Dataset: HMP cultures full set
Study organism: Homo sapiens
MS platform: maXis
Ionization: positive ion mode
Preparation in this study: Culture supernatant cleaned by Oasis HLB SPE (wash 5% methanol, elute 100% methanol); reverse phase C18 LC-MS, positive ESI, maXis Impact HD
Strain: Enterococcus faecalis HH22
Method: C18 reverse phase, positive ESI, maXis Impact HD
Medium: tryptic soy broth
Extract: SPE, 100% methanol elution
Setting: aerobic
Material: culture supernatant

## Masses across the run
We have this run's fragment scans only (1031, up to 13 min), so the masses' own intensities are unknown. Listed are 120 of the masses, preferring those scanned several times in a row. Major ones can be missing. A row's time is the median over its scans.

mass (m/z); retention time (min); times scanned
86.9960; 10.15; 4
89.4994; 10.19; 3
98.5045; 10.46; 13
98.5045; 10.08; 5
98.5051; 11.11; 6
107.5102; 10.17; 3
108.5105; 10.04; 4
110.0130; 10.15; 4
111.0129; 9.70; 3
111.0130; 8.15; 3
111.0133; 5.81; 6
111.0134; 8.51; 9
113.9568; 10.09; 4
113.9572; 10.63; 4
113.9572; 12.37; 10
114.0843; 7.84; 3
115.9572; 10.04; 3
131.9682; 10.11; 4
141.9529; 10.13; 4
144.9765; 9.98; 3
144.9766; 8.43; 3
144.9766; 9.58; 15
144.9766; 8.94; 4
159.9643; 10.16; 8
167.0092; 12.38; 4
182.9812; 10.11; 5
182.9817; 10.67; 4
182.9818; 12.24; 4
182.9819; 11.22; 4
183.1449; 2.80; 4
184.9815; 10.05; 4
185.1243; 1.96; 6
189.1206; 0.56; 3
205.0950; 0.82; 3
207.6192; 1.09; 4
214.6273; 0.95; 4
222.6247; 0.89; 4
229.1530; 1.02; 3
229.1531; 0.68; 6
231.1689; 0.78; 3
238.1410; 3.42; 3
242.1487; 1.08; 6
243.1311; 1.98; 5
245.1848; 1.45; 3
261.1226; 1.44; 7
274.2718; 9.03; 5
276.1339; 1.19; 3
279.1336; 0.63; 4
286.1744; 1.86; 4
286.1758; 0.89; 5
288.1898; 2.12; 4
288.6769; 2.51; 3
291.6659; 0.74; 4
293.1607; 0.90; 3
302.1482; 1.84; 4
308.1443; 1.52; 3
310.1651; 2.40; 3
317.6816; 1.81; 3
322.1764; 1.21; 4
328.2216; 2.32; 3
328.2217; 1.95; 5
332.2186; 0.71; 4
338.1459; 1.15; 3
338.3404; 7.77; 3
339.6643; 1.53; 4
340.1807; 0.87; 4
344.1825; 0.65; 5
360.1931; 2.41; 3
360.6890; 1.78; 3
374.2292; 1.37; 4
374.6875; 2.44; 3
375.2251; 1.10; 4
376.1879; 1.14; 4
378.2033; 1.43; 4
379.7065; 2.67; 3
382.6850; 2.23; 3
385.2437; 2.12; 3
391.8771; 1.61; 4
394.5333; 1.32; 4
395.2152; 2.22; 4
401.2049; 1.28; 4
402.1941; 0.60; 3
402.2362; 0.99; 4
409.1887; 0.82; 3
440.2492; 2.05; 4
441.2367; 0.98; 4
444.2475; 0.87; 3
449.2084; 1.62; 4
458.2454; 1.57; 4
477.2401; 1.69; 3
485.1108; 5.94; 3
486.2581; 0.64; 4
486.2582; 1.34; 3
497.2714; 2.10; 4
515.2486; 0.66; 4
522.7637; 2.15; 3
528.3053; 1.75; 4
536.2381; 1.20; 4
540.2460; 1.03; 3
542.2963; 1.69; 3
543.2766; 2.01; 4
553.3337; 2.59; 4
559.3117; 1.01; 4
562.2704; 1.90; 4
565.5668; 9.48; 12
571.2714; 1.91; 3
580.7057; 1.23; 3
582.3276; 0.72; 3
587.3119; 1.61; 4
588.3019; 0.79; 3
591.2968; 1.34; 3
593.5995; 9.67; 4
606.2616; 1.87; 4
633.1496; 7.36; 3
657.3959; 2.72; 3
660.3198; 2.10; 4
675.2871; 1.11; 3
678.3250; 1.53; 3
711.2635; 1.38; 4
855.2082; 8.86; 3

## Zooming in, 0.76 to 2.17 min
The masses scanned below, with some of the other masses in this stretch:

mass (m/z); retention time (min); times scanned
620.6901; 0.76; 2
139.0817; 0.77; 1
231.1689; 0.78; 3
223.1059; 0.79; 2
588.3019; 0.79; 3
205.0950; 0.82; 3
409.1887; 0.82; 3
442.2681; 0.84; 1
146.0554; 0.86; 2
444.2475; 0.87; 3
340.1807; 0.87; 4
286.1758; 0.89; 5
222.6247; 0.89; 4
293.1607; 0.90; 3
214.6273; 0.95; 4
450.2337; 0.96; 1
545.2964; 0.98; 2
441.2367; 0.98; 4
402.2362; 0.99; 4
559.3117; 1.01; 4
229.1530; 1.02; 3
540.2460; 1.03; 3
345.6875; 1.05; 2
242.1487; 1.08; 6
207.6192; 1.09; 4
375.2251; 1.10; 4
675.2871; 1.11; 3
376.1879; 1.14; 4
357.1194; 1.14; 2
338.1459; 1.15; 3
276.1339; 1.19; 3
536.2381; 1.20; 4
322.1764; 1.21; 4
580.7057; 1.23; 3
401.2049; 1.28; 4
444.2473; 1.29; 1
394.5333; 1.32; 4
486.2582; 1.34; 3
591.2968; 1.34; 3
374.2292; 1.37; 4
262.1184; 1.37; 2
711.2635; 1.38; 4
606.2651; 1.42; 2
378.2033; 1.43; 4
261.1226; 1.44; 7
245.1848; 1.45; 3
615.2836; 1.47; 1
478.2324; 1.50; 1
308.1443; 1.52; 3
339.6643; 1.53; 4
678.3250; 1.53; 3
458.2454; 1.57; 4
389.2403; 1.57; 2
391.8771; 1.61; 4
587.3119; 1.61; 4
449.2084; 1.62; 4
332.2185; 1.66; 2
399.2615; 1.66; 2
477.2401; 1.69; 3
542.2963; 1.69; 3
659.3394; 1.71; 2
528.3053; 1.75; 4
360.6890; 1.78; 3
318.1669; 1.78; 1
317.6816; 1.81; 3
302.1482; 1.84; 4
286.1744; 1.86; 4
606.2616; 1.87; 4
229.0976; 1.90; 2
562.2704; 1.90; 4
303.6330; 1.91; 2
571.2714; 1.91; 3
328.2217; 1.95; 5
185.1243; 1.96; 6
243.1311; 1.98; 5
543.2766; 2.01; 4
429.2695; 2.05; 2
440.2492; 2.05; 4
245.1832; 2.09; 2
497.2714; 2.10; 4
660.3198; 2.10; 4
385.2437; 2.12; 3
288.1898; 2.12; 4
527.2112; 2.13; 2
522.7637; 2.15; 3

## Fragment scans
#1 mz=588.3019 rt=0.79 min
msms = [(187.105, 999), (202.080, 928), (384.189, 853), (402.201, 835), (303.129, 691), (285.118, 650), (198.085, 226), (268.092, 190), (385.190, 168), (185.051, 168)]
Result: Likely formula C24H41N7O10 ([M+H]+, ion C24H42N7O10+). Likely class: Carboxylic acids and derivatives.
Fragment ions: 402.201 = C21H28N3O5+

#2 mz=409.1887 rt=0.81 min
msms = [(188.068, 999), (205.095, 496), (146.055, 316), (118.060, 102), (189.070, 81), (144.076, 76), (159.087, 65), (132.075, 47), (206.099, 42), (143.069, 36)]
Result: The ion is C22H25N4O4+.
Fragment ions: 118.060 = C3H8N3O2+; 132.075 = C4H10N3O2+; 144.076 = C5H10N3O2+; 146.055 = C4H8N3O3+; 159.087 = C5H11N4O2+; 188.068 = C9H8N4O+•

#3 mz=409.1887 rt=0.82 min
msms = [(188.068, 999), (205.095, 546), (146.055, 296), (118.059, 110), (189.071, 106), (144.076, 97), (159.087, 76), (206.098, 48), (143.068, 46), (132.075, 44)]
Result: The ion is C22H25N4O4+. Likely class: Indoles and derivatives.
Fragment ions: 132.075 = C4H10N3O2+; 144.076 = C5H10N3O2+; 146.055 = C4H8N3O3+; 159.087 = C5H11N4O2+; 188.068 = C9H8N4O+•

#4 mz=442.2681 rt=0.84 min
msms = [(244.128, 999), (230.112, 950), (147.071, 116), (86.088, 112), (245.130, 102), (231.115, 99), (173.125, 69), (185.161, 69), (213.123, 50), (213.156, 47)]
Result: Likely formula C20H35N5O6 ([M+H]+, ion C20H36N5O6+).
Fragment ions: 213.123 = C10H17N2O3+; 230.112 = C9H16N3O4+; 244.128 = C10H18N3O4+
Structure candidates for C20H35N5O6 [M+H]+, most likely first: CCC(C)C(N)C(=O)NC(C(=O)N1CCCC1C(=O)NC(CC(N)=O)C(=O)O)C(C)C (in silico) (0.08); CC(C)CC(N)C(=O)NC(C(=O)N1CCCC1C(=O)NC(CC(N)=O)C(=O)O)C(C)C (in silico) (0.04); something else (0.88)

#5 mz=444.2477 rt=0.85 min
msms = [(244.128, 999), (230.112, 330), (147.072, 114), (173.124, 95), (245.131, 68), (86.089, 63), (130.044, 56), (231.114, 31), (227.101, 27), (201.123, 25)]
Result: Likely formula C19H33N5O7 ([M+H]+, ion C19H34N5O7+).
Fragment ions: 230.112 = C9H16N3O4+; 244.128 = C10H18N3O4+
Structure candidates for C19H33N5O7 [M+H]+, most likely first: CCC(C)C(NC(=O)C(N)CO)C(=O)N1CCCC1C(=O)NC(CCC(N)=O)C(=O)O (in silico) (0.09); CC(C)CC(NC(=O)C(N)CO)C(=O)N1CCCC1C(=O)NC(CCC(N)=O)C(=O)O (in silico) (0.06); something else (0.85)

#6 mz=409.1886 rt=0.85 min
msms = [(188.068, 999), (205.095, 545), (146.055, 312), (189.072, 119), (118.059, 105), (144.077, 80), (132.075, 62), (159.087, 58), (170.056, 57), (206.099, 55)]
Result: The ion is C22H25N4O4+. Likely class: Indoles and derivatives.
Fragment ions: 132.075 = C4H10N3O2+; 144.077 = C5H10N3O2+; 146.055 = C4H8N3O3+; 159.087 = C5H11N4O2+; 170.056 = C6H8N3O3+; 188.068 = C9H8N4O+•

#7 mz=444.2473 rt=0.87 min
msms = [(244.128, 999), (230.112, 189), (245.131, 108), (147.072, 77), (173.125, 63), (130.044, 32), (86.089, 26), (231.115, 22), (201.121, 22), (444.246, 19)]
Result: Likely formula C19H33N5O7 ([M+H]+, ion C19H34N5O7+).
Fragment ions: 230.112 = C9H16N3O4+; 244.128 = C10H18N3O4+; 444.246 = C19H34N5O7+ precursor
Structure candidates for C19H33N5O7 [M+H]+, most likely first: CCC(C)C(NC(=O)C(N)CO)C(=O)N1CCCC1C(=O)NC(CCC(N)=O)C(=O)O (in silico) (0.13); CC(C)CC(NC(=O)C(N)CO)C(=O)N1CCCC1C(=O)NC(CCC(N)=O)C(=O)O (in silico) (0.06); something else (0.81)

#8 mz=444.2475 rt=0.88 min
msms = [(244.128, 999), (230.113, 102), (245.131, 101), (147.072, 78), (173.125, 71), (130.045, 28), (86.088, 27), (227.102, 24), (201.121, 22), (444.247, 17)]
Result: Likely formula C19H33N5O7 ([M+H]+, ion C19H34N5O7+).
Fragment ions: 230.113 = C9H16N3O4+; 244.128 = C10H18N3O4+; 444.247 = C19H34N5O7+ precursor
Structure candidates for C19H33N5O7 [M+H]+, most likely first: CCC(C)C(NC(=O)C(N)CO)C(=O)N1CCCC1C(=O)NC(CCC(N)=O)C(=O)O (in silico) (0.13); CC(C)CC(NC(=O)C(N)CO)C(=O)N1CCCC1C(=O)NC(CCC(N)=O)C(=O)O (in silico) (0.06); something else (0.81)

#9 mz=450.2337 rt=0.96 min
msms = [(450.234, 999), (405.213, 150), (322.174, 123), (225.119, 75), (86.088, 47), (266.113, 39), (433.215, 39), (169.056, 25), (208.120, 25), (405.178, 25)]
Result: Tentative composition C19H33N5NaO6+. This ion alone may not settle the call.
Fragment ions: 208.120 = C9H14N5O+; 266.113 = C12H16N3O4+; 405.213 = C18H30N4NaO5+; 450.234 = C19H33N5NaO6+ precursor

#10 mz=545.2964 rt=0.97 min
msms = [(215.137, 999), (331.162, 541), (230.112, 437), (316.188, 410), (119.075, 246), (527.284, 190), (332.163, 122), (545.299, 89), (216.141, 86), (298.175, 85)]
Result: Likely formula C23H40N6O9 ([M+H]+, ion C23H41N6O9+).
Fragment ions: 230.112 = C9H16N3O4+; 298.175 = C14H24N3O4+; 527.284 = C23H39N6O8+
Structure candidates for C23H40N6O9 [M+H]+, most likely first: CC(C)C(NC(=O)C1CCCN1C(=O)C(NC(=O)C(CCC(N)=O)NC(=O)C(N)C(C)O)C(C)O)C(=O)O (in silico) (0.19); something else (0.81)

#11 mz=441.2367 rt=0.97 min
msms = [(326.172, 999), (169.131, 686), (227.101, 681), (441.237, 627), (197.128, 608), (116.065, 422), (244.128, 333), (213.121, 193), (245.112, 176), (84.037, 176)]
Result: Likely formula C20H32N4O7 ([M+H]+, ion C20H33N4O7+).
Fragment ions: 197.128 = C10H17N2O2+; 227.101 = C10H15N2O4+; 244.128 = C10H18N3O4+; 245.112 = C10H17N2O5+; 441.237 = C20H33N4O7+ precursor
Structure candidates for C20H32N4O7 [M+H]+, most likely first: CC(C)C(NC(=O)C1CCCN1)C(=O)NC(CCC(=O)O)C(=O)N1CCCC1C(=O)O (in silico) (0.14); something else (0.86)

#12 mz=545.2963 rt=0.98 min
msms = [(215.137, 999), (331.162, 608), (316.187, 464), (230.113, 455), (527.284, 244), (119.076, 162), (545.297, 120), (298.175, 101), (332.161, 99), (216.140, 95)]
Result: Likely formula C23H40N6O9 ([M+H]+, ion C23H41N6O9+). Likely class: Carboxylic acids and derivatives.
Fragment ions: 230.113 = C9H16N3O4+; 298.175 = C14H24N3O4+; 527.284 = C23H39N6O8+; 545.297 = C23H41N6O9+ precursor
Structure candidates for C23H40N6O9 [M+H]+, most likely first: CC(C)C(NC(=O)C1CCCN1C(=O)C(NC(=O)C(CCC(N)=O)NC(=O)C(N)C(C)O)C(C)O)C(=O)O (in silico) (0.22); something else (0.78)

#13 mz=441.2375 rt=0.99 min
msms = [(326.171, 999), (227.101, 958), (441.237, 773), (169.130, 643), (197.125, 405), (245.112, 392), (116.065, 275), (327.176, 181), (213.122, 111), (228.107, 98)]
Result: Likely formula C20H32N4O7 ([M+H]+, ion C20H33N4O7+).
Fragment ions: 197.125 = C5H17N4O4+; 213.122 = C10H17N2O3+; 227.101 = C10H15N2O4+; 245.112 = C10H17N2O5+; 326.171 = C15H24N3O5+; 441.237 = C20H33N4O7+ precursor
Structure candidates for C20H32N4O7 [M+H]+, most likely first: CC(C)C(NC(=O)C1CCCN1)C(=O)NC(CCC(=O)O)C(=O)N1CCCC1C(=O)O (in silico) (0.14); something else (0.86)

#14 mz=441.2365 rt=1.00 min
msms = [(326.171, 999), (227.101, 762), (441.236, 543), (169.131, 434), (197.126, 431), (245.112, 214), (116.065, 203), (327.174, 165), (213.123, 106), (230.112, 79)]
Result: Likely formula C20H32N4O7 ([M+H]+, ion C20H33N4O7+).
Fragment ions: 213.123 = C10H17N2O3+; 227.101 = C10H15N2O4+; 230.112 = C9H16N3O4+; 245.112 = C10H17N2O5+; 326.171 = C15H24N3O5+; 441.236 = C20H33N4O7+ precursor
Structure candidates for C20H32N4O7 [M+H]+, most likely first: CC(C)C(NC(=O)C1CCCN1)C(=O)NC(CCC(=O)O)C(=O)N1CCCC1C(=O)O (in silico) (0.14); something else (0.86)

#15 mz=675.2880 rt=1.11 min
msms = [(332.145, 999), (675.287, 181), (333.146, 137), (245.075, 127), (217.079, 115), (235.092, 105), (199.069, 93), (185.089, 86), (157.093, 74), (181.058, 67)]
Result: Likely formula C27H42N6O14 ([M+H]+, ion C27H43N6O14+). Likely class: Polypeptides.
Fragment ions: 217.079 = C6H11N5O4+•; 245.075 = C9H13N2O6+; 332.145 = C13H22N3O7+; 675.287 = C27H43N6O14+ precursor
Structure candidates for C27H42N6O14 [M+H]+, most likely first: CC(C)C(NC(=O)C(CC(=O)O)NC(=O)C(N)CCC(=O)O)C(=O)N1CCCC1C(=O)NC(CO)C(=O)NC(CCC(=O)O)C(=O)O (in silico) (0.11); CC(C)C(NC(=O)C(CCC(=O)O)NC(=O)C(N)CC(=O)O)C(=O)N1CCCC1C(=O)NC(CO)C(=O)NC(CCC(=O)O)C(=O)O (in silico) (0.04); something else (0.85)

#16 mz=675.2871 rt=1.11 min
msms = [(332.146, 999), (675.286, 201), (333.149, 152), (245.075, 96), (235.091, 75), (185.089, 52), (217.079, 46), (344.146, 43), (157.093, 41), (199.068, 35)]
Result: The ion is C27H43N6O14+. Likely class: Polypeptides.
Fragment ions: 235.091 = C8H15N2O6+; 245.075 = C9H13N2O6+; 675.286 = C27H43N6O14+ precursor

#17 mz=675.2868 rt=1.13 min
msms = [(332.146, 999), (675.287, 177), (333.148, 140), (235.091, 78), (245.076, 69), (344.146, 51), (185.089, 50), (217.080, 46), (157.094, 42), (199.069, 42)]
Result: Likely formula C27H42N6O14 ([M+H]+, ion C27H43N6O14+). Likely class: Polypeptides.
Fragment ions: 235.091 = C8H15N2O6+; 675.287 = C27H43N6O14+ precursor
Structure candidates for C27H42N6O14 [M+H]+, most likely first: CC(C)C(NC(=O)C(CC(=O)O)NC(=O)C(N)CCC(=O)O)C(=O)N1CCCC1C(=O)NC(CO)C(=O)NC(CCC(=O)O)C(=O)O (in silico) (0.11); CC(C)C(NC(=O)C(CCC(=O)O)NC(=O)C(N)CC(=O)O)C(=O)N1CCCC1C(=O)NC(CO)C(=O)NC(CCC(=O)O)C(=O)O (in silico) (0.04); something else (0.85)

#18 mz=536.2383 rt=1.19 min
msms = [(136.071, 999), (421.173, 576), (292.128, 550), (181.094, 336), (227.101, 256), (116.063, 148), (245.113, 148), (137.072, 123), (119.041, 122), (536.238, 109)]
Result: Likely formula C24H33N5O9 ([M+H]+, ion C24H34N5O9+).
Fragment ions: 116.063 = C9H8+•; 136.071 = C3H10N3O3+; 245.113 = C10H17N2O5+; 292.128 = C14H18N3O4+; 421.173 = C19H25N4O7+; 536.238 = C24H34N5O9+ precursor
Structure candidates for C24H33N5O9 [M+H]+, most likely first: NC(=O)CCC(NC(=O)C(N)Cc1ccc(O)cc1)C(=O)NC(CCC(=O)O)C(=O)N1CCCC1C(=O)O (in silico) (0.23); something else (0.77)

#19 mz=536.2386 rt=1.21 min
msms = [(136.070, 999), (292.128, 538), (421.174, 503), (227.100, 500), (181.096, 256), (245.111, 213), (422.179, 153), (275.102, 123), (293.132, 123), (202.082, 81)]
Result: Likely formula C24H33N5O9 ([M+H]+, ion C24H34N5O9+).
Fragment ions: 136.070 = C3H10N3O3+; 181.096 = C9H13N2O2+; 202.082 = C7H12N3O4+; 245.111 = C10H17N2O5+; 275.102 = C14H15N2O4+; 292.128 = C14H18N3O4+
Structure candidates for C24H33N5O9 [M+H]+, most likely first: NC(=O)CCC(NC(=O)C(N)Cc1ccc(O)cc1)C(=O)NC(CCC(=O)O)C(=O)N1CCCC1C(=O)O (in silico) (0.23); something else (0.77)

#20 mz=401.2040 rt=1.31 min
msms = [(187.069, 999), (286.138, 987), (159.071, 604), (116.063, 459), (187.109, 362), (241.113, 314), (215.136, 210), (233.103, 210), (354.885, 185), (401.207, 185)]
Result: The ion is C17H29N4O7+. This scan alone may not settle the call.

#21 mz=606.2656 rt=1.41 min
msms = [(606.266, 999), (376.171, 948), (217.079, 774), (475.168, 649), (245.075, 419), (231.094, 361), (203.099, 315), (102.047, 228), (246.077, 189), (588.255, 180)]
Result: Level 4: C28H34F3N7O5 | [M+H]+.
Fragment ions: 102.047 = C3H5FN3+; 588.255 = C28H33F3N7O4+; 606.266 = C28H35F3N7O5+ precursor

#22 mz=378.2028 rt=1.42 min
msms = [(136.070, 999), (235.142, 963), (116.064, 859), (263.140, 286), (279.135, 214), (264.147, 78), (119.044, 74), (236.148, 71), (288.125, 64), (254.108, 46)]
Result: Likely formula C19H27N3O5 ([M+H]+, ion C19H28N3O5+). Likely class: Carboxylic acids and derivatives.
Fragment ions: 119.044 = C3H7N2O3+; 136.070 = C3H10N3O3+; 235.142 = C13H19N2O2+; 263.140 = C14H19N2O3+; 279.135 = C14H19N2O4+
Structure candidates for C19H27N3O5 [M+H]+, most likely first: Tyr-Val-Pro, CC(C)C(NC(=O)C(N)Cc1ccc(O)cc1)C(=O)N1CCCC1C(=O)O (0.14); Val-Tyr-Pro, CC(C)C(N)C(=O)NC(Cc1ccc(O)cc1)C(=O)N1CCCC1C(=O)O (0.07); something else (0.79)

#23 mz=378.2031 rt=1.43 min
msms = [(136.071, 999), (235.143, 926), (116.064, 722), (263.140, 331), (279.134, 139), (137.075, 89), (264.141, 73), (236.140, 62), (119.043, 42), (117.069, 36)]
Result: Likely formula C19H27N3O5 ([M+H]+, ion C19H28N3O5+). Likely class: Carboxylic acids and derivatives.
Fragment ions: 136.071 = C3H10N3O3+; 235.143 = C13H19N2O2+; 279.134 = C14H19N2O4+
Structure candidates for C19H27N3O5 [M+H]+, most likely first: Tyr-Val-Pro, CC(C)C(NC(=O)C(N)Cc1ccc(O)cc1)C(=O)N1CCCC1C(=O)O (0.15); Val-Tyr-Pro, CC(C)C(N)C(=O)NC(Cc1ccc(O)cc1)C(=O)N1CCCC1C(=O)O (0.07); something else (0.78)

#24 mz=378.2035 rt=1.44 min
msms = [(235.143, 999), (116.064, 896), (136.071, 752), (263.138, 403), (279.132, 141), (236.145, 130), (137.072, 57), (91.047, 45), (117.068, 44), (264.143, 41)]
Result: Likely formula C19H27N3O5 ([M+H]+, ion C19H28N3O5+). Likely class: Carboxylic acids and derivatives.
Fragment ions: 136.071 = C3H10N3O3+; 235.143 = C13H19N2O2+; 263.138 = C14H19N2O3+; 279.132 = C14H19N2O4+
Structure candidates for C19H27N3O5 [M+H]+, most likely first: Tyr-Val-Pro, CC(C)C(NC(=O)C(N)Cc1ccc(O)cc1)C(=O)N1CCCC1C(=O)O (0.15); Val-Tyr-Pro, CC(C)C(N)C(=O)NC(Cc1ccc(O)cc1)C(=O)N1CCCC1C(=O)O (0.07); something else (0.78)

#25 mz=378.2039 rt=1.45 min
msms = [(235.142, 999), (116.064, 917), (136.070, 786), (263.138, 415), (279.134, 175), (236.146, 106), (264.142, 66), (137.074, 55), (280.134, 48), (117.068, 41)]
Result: Likely formula C19H27N3O5 ([M+H]+, ion C19H28N3O5+). Likely class: Carboxylic acids and derivatives.
Fragment ions: 136.070 = C3H10N3O3+; 235.142 = C13H19N2O2+; 263.138 = C14H19N2O3+; 279.134 = C14H19N2O4+; 280.134 = C18H18NO2+
Structure candidates for C19H27N3O5 [M+H]+, most likely first: Tyr-Val-Pro, CC(C)C(NC(=O)C(N)Cc1ccc(O)cc1)C(=O)N1CCCC1C(=O)O (0.15); Val-Tyr-Pro, CC(C)C(N)C(=O)NC(Cc1ccc(O)cc1)C(=O)N1CCCC1C(=O)O (0.07); something else (0.78)

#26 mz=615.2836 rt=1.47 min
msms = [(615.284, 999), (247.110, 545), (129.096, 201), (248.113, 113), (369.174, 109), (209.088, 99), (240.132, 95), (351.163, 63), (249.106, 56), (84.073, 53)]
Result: Likely formula C26H42N6O9S ([M+H]+, ion C26H43N6O9S+). Likely class: Polypeptides.
Fragment ions: 209.088 = C5H13N4O5+; 615.284 = C26H43N6O9S+ precursor
Structure candidates for C26H42N6O9S [M+H]+, most likely first: CSCCC(NC(=O)C1CCCN1C(=O)C(CCC(=O)O)NC(=O)C(CCCCN)NC(=O)C1CCC(=O)N1)C(=O)O (in silico) (0.23); something else (0.77)

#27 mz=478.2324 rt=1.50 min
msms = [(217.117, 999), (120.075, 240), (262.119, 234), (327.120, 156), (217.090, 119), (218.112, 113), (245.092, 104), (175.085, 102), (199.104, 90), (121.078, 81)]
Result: Tentative composition C22H32N5O7+. This scan alone may not settle the call.
Fragment ions: 175.085 = C10H11N2O+; 199.104 = C4H15N4O5+; 217.117 = C9H17N2O4+; 218.112 = C8H16N3O4+; 245.092 = C13H13N2O3+; 262.119 = C13H16N3O3+

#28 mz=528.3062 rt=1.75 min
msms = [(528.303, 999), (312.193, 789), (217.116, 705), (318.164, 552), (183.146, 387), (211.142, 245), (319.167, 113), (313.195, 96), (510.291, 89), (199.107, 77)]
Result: Likely formula C24H41N5O8 ([M+H]+, ion C24H42N5O8+). Likely class: Polypeptides.
Fragment ions: 199.107 = C9H15N2O3+; 318.164 = C13H24N3O6+; 510.291 = C24H40N5O7+; 528.303 = C24H42N5O8+ precursor
Structure candidates for C24H41N5O8 [M+H]+, most likely first: CC(C)CC(NC(=O)C1CCCN1)C(=O)NC(C(=O)N1CCCC1C(=O)NC(C(=O)O)C(C)O)C(C)O (in silico) (0.13); CCC(C)C(NC(=O)C1CCCN1)C(=O)NC(C(=O)N1CCCC1C(=O)NC(C(=O)O)C(C)O)C(C)O (in silico) (0.05); something else (0.82)

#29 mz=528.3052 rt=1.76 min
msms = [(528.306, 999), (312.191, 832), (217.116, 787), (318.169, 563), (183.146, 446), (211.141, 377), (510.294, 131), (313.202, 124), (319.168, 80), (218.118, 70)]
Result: Likely formula C24H41N5O8 ([M+H]+, ion C24H42N5O8+). Likely class: Polypeptides.
Fragment ions: 211.141 = C9H17N5O+•; 312.191 = C15H26N3O4+; 313.202 = C17H29O5+; 318.169 = C18H24NO4+; 510.294 = C24H40N5O7+; 528.306 = C24H42N5O8+ precursor
Structure candidates for C24H41N5O8 [M+H]+, most likely first: CCC(C)C(NC(=O)C1CCCN1)C(=O)NC(C(=O)N1CCCC1C(=O)NC(C(=O)O)C(C)O)C(C)O (in silico) (0.08); CC(C)CC(NC(=O)C1CCCN1)C(=O)NC(C(=O)N1CCCC1C(=O)NC(C(=O)O)C(C)O)C(C)O (in silico) (0.05); something else (0.87)

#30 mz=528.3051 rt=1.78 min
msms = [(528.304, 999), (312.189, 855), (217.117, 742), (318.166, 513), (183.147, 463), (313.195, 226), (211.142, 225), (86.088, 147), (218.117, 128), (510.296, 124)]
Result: Likely formula C24H41N5O8 ([M+H]+, ion C24H42N5O8+). Likely class: Polypeptides.
Fragment ions: 217.117 = C9H17N2O4+; 218.117 = C13H16NO2+; 312.189 = C15H26N3O4+; 318.166 = C13H24N3O6+; 528.304 = C24H42N5O8+ precursor
Structure candidates for C24H41N5O8 [M+H]+, most likely first: CCC(C)C(NC(=O)C1CCCN1)C(=O)NC(C(=O)N1CCCC1C(=O)NC(C(=O)O)C(C)O)C(C)O (in silico) (0.08); CC(C)CC(NC(=O)C1CCCN1)C(=O)NC(C(=O)N1CCCC1C(=O)NC(C(=O)O)C(C)O)C(C)O (in silico) (0.05); something else (0.87)

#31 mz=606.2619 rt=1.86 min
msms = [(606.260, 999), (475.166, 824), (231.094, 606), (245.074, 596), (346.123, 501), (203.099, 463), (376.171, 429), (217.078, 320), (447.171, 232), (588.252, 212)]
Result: Likely formula C24H39N5O13 ([M+H]+, ion C24H40N5O13+).
Fragment ions: 231.094 = C4H15N4O7+; 346.123 = C13H20N3O8+; 376.171 = C15H26N3O8+; 447.171 = C17H27N4O10+; 475.166 = C18H27N4O11+; 588.252 = C24H38N5O12+; 606.260 = C24H40N5O13+ precursor

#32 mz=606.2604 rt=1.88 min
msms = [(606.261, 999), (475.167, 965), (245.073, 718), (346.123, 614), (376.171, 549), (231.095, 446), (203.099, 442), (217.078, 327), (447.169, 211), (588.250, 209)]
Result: Likely formula C24H39N5O13 ([M+H]+, ion C24H40N5O13+).
Fragment ions: 231.095 = C7H13N5O4+•; 346.123 = C13H20N3O8+; 376.171 = C15H26N3O8+; 447.169 = C17H27N4O10+; 588.250 = C24H38N5O12+; 606.261 = C24H40N5O13+ precursor

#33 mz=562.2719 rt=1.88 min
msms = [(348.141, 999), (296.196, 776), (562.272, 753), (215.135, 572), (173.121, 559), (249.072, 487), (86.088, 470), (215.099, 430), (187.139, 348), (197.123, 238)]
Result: Likely formula C23H39N5O11 ([M+H]+, ion C23H40N5O11+). Likely class: Carboxylic acids and derivatives.
Fragment ions: 197.123 = C5H17N4O4+; 215.099 = C4H15N4O6+; 249.072 = C8H13N2O7+; 296.196 = C15H26N3O3+; 348.141 = C13H22N3O8+; 562.272 = C23H40N5O11+ precursor

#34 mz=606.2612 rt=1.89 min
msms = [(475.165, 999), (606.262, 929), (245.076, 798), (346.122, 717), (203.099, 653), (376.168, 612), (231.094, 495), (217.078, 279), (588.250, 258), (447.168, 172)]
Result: Likely formula C24H39N5O13 ([M+H]+, ion C24H40N5O13+).
Fragment ions: 231.094 = C4H15N4O7+; 245.076 = C9H13N2O6+; 475.165 = C18H27N4O11+; 588.250 = C24H38N5O12+; 606.262 = C24H40N5O13+ precursor

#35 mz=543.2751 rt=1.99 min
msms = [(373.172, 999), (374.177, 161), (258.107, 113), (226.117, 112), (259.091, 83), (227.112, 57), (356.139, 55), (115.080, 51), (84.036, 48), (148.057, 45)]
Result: Likely formula C23H38N6O9 ([M+H]+, ion C23H39N6O9+).
Fragment ions: 226.117 = C10H16N3O3+; 258.107 = C10H16N3O5+; 356.139 = C10H22N5O9+

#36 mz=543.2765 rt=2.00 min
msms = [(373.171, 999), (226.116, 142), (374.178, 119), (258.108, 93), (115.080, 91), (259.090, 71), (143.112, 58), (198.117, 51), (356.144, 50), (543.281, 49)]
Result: Likely formula C23H38N6O9 ([M+H]+, ion C23H39N6O9+).
Fragment ions: 258.108 = C10H16N3O5+; 356.144 = C15H22N3O7+; 373.171 = C15H25N4O7+; 543.281 = C23H39N6O9+ precursor
Structure candidates for C23H38N6O9 [M+H]+, most likely first: CCC(C)C(NC(=O)CN)C(=O)N1CCCC1C(=O)NC(CCC(N)=O)C(=O)NC(CCC(=O)O)C(=O)O (in silico) (0.12); CC(C)CC(NC(=O)CN)C(=O)N1CCCC1C(=O)NC(CCC(N)=O)C(=O)NC(CCC(=O)O)C(=O)O (in silico) (0.09); something else (0.79)

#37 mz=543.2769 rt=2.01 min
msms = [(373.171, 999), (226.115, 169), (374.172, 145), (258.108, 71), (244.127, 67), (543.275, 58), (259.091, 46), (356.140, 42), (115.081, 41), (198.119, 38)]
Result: Likely formula C23H38N6O9 ([M+H]+, ion C23H39N6O9+).
Fragment ions: 226.115 = C5H16N5O5+; 258.108 = C10H16N3O5+; 259.091 = C10H15N2O6+; 356.140 = C10H22N5O9+; 373.171 = C15H25N4O7+; 543.275 = C23H39N6O9+ precursor
Structure candidates for C23H38N6O9 [M+H]+, most likely first: CCC(C)C(NC(=O)CN)C(=O)N1CCCC1C(=O)NC(CCC(N)=O)C(=O)NC(CCC(=O)O)C(=O)O (in silico) (0.12); CC(C)CC(NC(=O)CN)C(=O)N1CCCC1C(=O)NC(CCC(N)=O)C(=O)NC(CCC(=O)O)C(=O)O (in silico) (0.09); something else (0.79)

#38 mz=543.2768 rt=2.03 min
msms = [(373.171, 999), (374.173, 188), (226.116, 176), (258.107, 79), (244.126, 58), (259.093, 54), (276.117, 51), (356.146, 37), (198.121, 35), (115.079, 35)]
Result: Likely formula C23H38N6O9 ([M+H]+, ion C23H39N6O9+).
Fragment ions: 244.126 = C5H18N5O6+; 258.107 = C10H16N3O5+; 373.171 = C15H25N4O7+
Structure candidates for C23H38N6O9 [M+H]+, most likely first: CCC(C)C(NC(=O)CN)C(=O)N1CCCC1C(=O)NC(CCC(N)=O)C(=O)NC(CCC(=O)O)C(=O)O (in silico) (0.12); CC(C)CC(NC(=O)CN)C(=O)N1CCCC1C(=O)NC(CCC(N)=O)C(=O)NC(CCC(=O)O)C(=O)O (in silico) (0.09); something else (0.79)

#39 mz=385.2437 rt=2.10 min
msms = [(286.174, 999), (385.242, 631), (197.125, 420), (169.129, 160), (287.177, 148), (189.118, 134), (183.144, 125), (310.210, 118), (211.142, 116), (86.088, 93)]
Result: Likely formula C18H32N4O5 ([M+H]+, ion C18H33N4O5+).
Fragment ions: 197.125 = C5H17N4O4+; 211.142 = C11H19N2O2+; 286.174 = C13H24N3O4+; 310.210 = C16H28N3O3+; 385.242 = C18H33N4O5+ precursor
Structure candidates for C18H32N4O5 [M+H]+, most likely first: CC(C)CC(NC(=O)C1CCCN1C(=O)C(N)C(C)C)C(=O)NCC(=O)O (in silico) (0.07); CCC(C)C(NC(=O)C1CCCN1C(=O)C(N)C(C)C)C(=O)NCC(=O)O (in silico) (0.04); something else (0.89)

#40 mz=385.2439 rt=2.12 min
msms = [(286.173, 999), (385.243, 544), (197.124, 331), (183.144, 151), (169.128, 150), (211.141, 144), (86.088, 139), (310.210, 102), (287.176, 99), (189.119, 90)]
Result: Likely formula C18H32N4O5 ([M+H]+, ion C18H33N4O5+). Likely class: Polypeptides.
Fragment ions: 197.124 = C5H17N4O4+; 211.141 = C6H19N4O4+; 286.173 = C13H24N3O4+; 310.210 = C16H28N3O3+; 385.243 = C18H33N4O5+ precursor
Structure candidates for C18H32N4O5 [M+H]+, most likely first: CC(C)CC(NC(=O)C1CCCN1C(=O)C(N)C(C)C)C(=O)NCC(=O)O (in silico) (0.07); CCC(C)C(NC(=O)C1CCCN1C(=O)C(N)C(C)C)C(=O)NCC(=O)O (in silico) (0.04); something else (0.89)

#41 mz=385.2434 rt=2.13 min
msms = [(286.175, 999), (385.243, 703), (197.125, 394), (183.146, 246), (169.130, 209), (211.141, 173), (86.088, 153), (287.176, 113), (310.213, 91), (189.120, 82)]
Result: Likely formula C18H32N4O5 ([M+H]+, ion C18H33N4O5+). Likely class: Polypeptides.
Fragment ions: 197.125 = C5H17N4O4+; 211.141 = C6H19N4O4+; 286.175 = C13H24N3O4+; 385.243 = C18H33N4O5+ precursor
Structure candidates for C18H32N4O5 [M+H]+, most likely first: CC(C)CC(NC(=O)C1CCCN1C(=O)C(N)C(C)C)C(=O)NCC(=O)O (in silico) (0.07); CCC(C)C(NC(=O)C1CCCN1C(=O)C(N)C(C)C)C(=O)NCC(=O)O (in silico) (0.04); something else (0.89)

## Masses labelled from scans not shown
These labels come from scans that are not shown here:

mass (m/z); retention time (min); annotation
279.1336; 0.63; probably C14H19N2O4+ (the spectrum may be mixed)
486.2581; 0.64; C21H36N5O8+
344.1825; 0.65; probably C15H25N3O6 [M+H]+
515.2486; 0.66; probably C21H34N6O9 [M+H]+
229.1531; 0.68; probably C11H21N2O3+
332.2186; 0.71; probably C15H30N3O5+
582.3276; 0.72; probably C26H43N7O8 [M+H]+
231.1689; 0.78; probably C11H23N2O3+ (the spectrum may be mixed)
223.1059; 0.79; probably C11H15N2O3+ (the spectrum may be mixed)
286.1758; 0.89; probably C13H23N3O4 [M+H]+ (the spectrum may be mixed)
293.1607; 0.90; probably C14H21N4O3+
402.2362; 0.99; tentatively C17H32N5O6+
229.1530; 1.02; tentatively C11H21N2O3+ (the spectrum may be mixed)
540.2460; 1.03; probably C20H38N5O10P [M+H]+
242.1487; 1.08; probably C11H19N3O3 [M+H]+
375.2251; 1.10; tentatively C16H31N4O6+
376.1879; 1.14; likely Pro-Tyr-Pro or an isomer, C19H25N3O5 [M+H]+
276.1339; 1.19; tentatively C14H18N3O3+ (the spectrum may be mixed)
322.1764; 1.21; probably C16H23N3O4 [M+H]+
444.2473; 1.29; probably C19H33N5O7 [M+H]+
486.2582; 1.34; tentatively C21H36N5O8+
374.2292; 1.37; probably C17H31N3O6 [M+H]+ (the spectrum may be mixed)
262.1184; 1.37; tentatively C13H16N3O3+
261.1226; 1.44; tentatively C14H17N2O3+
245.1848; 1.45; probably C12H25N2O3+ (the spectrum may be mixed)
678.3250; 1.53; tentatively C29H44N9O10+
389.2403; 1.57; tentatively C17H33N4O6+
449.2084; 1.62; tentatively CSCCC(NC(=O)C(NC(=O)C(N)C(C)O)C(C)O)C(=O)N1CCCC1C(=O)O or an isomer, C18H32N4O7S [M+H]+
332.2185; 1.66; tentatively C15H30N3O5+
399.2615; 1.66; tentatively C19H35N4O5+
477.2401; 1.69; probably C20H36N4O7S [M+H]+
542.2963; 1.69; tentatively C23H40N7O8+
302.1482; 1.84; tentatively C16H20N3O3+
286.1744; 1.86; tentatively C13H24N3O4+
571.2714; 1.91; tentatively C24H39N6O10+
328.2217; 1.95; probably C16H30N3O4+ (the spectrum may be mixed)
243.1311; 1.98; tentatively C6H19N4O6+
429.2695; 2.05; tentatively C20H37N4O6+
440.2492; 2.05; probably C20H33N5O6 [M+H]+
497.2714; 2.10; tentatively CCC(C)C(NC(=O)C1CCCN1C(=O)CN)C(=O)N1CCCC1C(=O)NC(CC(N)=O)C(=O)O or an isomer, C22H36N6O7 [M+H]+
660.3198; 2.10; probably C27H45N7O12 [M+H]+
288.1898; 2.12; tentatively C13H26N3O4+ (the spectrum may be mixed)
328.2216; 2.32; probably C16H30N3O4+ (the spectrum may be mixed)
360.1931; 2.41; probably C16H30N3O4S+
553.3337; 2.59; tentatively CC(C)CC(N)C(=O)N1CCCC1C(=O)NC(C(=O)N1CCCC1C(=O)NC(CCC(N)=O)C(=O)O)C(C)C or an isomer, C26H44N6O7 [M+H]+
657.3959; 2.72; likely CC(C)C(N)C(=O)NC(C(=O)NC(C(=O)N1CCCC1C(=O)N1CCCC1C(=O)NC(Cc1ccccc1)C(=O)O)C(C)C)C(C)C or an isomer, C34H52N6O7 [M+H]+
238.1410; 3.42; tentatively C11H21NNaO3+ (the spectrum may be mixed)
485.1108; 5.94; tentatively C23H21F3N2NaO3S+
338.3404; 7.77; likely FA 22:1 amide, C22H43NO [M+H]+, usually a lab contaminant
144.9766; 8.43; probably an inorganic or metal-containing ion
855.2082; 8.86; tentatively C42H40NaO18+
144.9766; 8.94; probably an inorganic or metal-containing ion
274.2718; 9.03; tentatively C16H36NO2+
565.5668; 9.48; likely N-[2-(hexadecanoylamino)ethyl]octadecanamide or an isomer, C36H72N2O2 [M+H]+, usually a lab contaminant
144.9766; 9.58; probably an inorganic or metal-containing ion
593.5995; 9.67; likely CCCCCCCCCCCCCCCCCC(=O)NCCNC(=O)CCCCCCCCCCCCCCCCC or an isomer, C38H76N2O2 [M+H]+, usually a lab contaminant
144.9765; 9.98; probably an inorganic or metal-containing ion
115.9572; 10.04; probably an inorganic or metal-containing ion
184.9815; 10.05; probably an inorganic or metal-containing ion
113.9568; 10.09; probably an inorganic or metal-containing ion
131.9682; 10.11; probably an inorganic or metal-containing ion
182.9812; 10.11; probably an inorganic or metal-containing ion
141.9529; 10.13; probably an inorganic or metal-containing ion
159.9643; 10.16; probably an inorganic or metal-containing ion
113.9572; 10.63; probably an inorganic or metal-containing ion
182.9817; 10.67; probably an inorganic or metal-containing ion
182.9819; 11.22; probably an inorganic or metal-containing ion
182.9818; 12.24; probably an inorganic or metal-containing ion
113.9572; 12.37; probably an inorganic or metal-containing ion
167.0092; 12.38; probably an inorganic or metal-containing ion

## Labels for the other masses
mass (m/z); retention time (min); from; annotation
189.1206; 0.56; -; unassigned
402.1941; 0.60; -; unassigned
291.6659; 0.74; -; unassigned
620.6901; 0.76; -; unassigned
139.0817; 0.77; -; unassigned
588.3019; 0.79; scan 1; probably C24H41N7O10 [M+H]+
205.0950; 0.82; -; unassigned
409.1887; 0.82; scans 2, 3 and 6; C22H25N4O4+
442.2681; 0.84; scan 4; probably C20H35N5O6 [M+H]+
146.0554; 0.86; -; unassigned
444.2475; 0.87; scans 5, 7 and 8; probably C19H33N5O7 [M+H]+
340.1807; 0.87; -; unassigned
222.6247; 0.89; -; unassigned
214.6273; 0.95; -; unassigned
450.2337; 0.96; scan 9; tentatively C19H33N5NaO6+
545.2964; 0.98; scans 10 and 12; probably C23H40N6O9 [M+H]+
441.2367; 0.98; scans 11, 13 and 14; probably C20H32N4O7 [M+H]+
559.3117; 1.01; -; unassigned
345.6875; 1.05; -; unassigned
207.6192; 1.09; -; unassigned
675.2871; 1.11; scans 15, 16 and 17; probably C27H42N6O14 [M+H]+
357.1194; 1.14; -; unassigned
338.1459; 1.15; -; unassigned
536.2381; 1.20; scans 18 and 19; probably C24H33N5O9 [M+H]+
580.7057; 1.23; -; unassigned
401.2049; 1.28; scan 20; probably C17H29N4O7+
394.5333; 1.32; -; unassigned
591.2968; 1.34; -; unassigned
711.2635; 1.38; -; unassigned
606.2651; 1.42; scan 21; probably C28H34F3N7O5 [M+H]+
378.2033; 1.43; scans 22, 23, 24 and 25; probably C19H27N3O5 [M+H]+
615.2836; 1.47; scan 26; probably C26H42N6O9S [M+H]+
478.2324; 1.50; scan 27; tentatively C22H32N5O7+
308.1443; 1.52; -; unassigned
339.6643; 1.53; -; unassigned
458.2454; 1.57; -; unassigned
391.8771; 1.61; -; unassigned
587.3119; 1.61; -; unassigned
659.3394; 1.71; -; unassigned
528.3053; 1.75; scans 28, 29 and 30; probably C24H41N5O8 [M+H]+
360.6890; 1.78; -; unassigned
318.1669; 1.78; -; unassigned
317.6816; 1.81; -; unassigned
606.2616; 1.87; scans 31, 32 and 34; probably C24H39N5O13 [M+H]+
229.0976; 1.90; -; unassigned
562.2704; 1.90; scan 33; probably C23H39N5O11 [M+H]+
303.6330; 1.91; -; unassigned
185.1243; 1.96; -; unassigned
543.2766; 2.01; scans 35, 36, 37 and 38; probably C23H38N6O9 [M+H]+
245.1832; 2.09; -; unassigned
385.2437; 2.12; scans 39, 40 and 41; probably C18H32N4O5 [M+H]+
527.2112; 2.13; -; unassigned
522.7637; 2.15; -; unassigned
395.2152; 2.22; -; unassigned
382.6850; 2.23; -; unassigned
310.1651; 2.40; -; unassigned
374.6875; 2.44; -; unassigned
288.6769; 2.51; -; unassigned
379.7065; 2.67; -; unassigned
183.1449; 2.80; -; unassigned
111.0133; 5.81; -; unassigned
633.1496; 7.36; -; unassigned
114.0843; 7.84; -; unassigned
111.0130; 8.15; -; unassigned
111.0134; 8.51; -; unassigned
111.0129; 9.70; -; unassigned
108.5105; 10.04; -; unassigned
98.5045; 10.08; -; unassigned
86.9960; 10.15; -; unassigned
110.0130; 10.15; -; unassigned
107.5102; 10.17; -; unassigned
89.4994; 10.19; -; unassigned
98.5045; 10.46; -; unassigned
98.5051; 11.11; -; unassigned